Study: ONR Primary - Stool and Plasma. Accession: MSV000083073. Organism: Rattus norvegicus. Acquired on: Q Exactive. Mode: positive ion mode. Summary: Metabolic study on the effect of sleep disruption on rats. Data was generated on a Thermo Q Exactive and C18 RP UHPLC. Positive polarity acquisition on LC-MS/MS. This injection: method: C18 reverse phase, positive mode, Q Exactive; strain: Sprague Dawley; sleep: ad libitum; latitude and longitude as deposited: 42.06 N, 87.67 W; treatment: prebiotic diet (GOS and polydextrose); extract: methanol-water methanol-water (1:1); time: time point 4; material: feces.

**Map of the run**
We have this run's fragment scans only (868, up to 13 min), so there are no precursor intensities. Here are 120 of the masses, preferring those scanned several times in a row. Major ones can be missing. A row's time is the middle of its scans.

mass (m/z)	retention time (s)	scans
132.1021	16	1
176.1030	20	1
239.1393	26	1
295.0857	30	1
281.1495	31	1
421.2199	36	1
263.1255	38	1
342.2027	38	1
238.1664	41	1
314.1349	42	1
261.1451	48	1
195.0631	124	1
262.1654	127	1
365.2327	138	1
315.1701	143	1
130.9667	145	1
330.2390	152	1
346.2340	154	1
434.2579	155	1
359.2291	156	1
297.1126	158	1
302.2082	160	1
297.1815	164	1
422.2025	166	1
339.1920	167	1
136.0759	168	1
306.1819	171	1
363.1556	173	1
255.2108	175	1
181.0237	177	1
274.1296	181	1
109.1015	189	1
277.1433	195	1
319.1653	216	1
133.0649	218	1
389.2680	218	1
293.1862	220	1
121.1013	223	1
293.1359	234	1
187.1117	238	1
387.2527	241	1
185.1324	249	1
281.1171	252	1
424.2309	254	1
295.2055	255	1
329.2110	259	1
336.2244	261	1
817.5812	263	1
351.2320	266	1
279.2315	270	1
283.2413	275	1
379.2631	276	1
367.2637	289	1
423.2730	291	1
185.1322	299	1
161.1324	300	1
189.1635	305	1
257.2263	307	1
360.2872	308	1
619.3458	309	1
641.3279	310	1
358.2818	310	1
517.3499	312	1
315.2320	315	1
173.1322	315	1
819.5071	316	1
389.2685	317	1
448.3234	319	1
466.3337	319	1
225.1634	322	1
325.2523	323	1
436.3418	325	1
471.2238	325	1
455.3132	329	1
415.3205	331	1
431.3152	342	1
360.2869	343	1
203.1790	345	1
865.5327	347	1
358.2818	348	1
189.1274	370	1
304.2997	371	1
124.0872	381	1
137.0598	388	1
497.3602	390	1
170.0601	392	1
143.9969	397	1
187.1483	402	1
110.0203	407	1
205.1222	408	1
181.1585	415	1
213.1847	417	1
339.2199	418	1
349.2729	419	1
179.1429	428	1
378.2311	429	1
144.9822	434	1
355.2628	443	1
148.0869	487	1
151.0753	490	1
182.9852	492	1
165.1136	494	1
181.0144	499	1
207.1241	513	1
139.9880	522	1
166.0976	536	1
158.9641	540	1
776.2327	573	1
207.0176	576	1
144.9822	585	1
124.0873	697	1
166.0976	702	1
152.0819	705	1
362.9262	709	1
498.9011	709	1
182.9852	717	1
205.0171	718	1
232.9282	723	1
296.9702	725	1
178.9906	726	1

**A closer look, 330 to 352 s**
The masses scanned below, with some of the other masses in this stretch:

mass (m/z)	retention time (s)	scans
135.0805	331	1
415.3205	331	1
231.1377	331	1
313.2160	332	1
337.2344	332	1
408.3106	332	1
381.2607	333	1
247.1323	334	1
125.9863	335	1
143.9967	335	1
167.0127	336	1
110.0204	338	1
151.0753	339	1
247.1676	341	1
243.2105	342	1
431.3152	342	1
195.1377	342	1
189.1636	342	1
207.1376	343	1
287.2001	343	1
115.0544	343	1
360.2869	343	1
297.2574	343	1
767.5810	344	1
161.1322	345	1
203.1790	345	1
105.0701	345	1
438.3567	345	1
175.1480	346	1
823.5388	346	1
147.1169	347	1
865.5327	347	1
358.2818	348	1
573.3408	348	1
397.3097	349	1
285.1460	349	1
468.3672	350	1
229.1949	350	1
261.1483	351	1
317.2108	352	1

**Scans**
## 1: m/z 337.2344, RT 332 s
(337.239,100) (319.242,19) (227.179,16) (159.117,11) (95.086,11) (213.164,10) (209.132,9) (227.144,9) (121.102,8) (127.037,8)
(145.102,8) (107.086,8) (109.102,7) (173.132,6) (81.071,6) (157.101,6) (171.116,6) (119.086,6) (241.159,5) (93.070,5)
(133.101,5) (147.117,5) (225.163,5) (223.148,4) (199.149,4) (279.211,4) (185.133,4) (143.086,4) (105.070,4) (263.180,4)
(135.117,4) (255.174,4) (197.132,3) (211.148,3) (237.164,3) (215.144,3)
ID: Tentative composition C20H33O4+.

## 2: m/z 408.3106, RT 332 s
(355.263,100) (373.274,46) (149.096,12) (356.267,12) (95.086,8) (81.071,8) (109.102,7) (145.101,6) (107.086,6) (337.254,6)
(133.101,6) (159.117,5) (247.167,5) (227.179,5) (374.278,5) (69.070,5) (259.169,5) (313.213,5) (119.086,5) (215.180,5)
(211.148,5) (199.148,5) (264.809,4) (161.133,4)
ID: Precursor loses H2O + NH3 to 373.274. Likely formula C24H38O4 ([M+NH4]+, ion C24H42NO4+).

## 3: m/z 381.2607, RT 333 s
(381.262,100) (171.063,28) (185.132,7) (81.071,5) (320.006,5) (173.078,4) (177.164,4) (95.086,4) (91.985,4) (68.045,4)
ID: Tentative composition C20H38NaO5+. A better scan would help confirm this.

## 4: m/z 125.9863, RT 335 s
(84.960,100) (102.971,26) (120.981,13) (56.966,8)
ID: Probably not a sample metabolite as such: calcium adduct ion, CaC3H4NO2+.

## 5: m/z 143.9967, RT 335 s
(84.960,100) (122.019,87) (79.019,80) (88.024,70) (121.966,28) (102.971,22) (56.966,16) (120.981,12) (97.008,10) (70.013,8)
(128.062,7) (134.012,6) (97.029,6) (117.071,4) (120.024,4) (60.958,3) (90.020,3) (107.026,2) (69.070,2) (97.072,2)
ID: By mass alone: 97.029 C5H5O2+, 79.019 C5H3O+. Formula: undetermined. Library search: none.

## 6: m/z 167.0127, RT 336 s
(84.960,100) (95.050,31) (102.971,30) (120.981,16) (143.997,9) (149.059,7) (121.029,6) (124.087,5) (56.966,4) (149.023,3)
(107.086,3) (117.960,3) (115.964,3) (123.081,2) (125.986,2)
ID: Reads as inorganic or metal-containing ion.

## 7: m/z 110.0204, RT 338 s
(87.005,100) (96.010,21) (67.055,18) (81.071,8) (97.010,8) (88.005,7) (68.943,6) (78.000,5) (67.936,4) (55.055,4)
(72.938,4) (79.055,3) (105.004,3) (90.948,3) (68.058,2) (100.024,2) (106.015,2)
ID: Reads as inorganic or metal-containing ion. A better scan would help confirm this.

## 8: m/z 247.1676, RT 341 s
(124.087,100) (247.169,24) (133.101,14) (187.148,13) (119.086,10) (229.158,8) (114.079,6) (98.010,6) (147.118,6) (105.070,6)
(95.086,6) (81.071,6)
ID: Precursor loses C2H4O2 to 187.148. Tentative composition C16H23O2+.

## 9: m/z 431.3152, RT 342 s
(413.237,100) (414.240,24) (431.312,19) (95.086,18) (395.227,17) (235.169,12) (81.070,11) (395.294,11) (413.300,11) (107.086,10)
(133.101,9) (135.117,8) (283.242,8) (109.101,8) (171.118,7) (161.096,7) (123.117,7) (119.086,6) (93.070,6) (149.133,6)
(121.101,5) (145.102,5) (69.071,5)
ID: Precursor loses 2 H2O to 395.294. The ion is C27H43O4+. A better scan would help confirm this.

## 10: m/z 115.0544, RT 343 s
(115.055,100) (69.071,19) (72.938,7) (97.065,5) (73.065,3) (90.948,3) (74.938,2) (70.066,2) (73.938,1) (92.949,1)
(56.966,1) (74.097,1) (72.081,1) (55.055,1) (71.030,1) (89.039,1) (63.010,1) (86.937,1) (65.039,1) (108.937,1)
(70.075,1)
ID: Tentative composition C9H7+. This spectrum alone may not be enough to confirm it.

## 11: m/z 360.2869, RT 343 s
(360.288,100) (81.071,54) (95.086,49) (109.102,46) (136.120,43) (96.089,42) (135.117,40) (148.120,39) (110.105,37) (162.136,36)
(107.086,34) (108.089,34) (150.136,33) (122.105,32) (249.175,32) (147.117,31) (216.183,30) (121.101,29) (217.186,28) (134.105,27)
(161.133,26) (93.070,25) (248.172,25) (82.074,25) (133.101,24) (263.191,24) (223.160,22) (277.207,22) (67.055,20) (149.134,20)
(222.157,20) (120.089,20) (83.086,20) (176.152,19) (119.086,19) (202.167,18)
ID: By mass alone: 135.117 C10H15+, 109.102 C8H13+, 107.086 C8H11+, 95.086 C7H11+, 81.071 C6H9+. Formula: undetermined. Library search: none.

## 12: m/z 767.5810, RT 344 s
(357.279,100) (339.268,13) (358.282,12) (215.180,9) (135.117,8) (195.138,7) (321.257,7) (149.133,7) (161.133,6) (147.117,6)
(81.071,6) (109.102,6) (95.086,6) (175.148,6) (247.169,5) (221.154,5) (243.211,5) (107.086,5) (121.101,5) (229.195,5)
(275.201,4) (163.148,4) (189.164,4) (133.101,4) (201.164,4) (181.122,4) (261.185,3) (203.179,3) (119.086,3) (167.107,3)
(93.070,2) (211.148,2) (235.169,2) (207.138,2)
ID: [M+H]+ of C48H78O7; a weak lead is CC(CCC(=O)OC1CCC2(C)C(CCC3C2CC(O)C2(C)C(C(C)CCC(=O)O)CCC32)C1)C1CCC2C3CCC4CC(O)CCC4(C)C3CC(O)C12C or something close to it.

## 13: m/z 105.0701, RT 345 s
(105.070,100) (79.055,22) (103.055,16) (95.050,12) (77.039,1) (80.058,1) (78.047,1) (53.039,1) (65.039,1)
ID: The ion is C8H9+.

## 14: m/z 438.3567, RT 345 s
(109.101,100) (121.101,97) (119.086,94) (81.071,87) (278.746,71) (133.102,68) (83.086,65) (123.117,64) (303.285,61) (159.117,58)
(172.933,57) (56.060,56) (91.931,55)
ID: The ion is C26H48NO4+.

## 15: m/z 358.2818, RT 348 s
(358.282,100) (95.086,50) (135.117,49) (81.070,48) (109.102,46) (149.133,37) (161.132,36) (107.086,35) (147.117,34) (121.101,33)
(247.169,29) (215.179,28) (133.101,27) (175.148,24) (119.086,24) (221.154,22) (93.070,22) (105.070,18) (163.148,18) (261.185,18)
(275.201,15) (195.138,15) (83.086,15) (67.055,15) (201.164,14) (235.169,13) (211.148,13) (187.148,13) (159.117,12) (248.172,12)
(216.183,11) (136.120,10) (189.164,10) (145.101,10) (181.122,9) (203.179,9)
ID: By mass alone: 149.133 C11H17+, 135.117 C10H15+, 109.102 C8H13+, 95.086 C7H11+, 81.070 C6H9+. Formula: undetermined. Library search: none.

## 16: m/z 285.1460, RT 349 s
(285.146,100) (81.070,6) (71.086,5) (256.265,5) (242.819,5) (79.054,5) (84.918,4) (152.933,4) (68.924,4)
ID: Tentative composition C16H22NaO3+. A better scan would help confirm this.

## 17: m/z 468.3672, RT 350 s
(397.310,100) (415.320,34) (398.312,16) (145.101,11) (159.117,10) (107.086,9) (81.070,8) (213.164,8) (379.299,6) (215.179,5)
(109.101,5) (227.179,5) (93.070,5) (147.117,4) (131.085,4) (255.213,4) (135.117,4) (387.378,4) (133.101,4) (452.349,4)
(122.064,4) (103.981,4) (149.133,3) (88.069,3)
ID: [M+NH4]+ of C27H46O5; probably trihydroxycholestanoic acid, CC(CCCC(C)C1CCC2C3C(O)CC4CC(O)CCC4(C)C3CC(O)C12C)C(=O)O or a near isomer.
Chance of each structure for C27H46O5 [M+NH4]+:
trihydroxycholestanoic acid, CC(CCCC(C)C1CCC2C3C(O)CC4CC(O)CCC4(C)C3CC(O)C12C)C(=O)O (0.43)
CCC1C(O)C2C(CC(O)C3(C)C(C(C)CC(C)C(=O)O)CCC23)C2(C)CCC(O)CC12 (0.09)
3alpha,7alpha,24-trihydroxy-5beta-cholestan-26-oic acid, CC(CCC(O)C(C)C(=O)O)C1CCC2C3C(O)CC4CC(O)CCC4(C)C3CCC12C (0.06)
1beta,3alpha,7alpha-trihydroxy-5beta-cholestan-26-oic acid, CC(CCCC(C)C1CCC2C3C(O)CC4CC(O)CC(O)C4(C)C3CCC12C)C(=O)O (0.05)
CCCC1C(O)C2C(CC(O)C3(C)C(C(C)CCC(=O)O)CCC23)C2(C)CCC(O)CC12 (0.05)
not listed (0.32)

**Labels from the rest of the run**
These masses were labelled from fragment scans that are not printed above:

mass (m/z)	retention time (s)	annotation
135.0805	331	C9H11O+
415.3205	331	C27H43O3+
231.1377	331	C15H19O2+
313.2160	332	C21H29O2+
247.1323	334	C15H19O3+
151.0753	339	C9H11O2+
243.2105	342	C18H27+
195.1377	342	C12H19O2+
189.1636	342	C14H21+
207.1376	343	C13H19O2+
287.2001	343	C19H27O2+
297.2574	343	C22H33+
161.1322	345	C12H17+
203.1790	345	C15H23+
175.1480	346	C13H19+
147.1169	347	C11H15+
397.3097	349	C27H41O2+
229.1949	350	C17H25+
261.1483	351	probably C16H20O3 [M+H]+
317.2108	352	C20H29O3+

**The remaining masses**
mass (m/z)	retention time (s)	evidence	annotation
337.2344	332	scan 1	tentatively C20H33O4+
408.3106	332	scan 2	probably C24H38O4 [M+NH4]+
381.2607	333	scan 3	tentatively C20H38NaO5+
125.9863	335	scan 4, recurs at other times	probably a calcium adduct ion (perhaps background, or a peak's tail)
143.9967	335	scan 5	unassigned
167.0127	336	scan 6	probably an inorganic or metal-containing ion
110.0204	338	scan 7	probably an inorganic or metal-containing ion
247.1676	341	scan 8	tentatively C16H23O2+
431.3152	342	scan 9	probably C27H43O4+
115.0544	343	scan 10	tentatively C9H7+
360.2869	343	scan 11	unassigned
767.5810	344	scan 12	tentatively CC(CCC(=O)OC1CCC2(C)C(CCC3C2CC(O)C2(C)C(C(C)CCC(=O)O)CCC32)C1)C1CCC2C3CCC4CC(O)CCC4(C)C3CC(O)C12C or an isomer, C48H78O7 [M+H]+
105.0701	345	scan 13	probably C8H9+
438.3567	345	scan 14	C26H48NO4+
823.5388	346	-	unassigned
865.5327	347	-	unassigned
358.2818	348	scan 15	unassigned
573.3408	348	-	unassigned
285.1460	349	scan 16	tentatively C16H22NaO3+
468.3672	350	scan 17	likely trihydroxycholestanoic acid or an isomer, C27H46O5 [M+NH4]+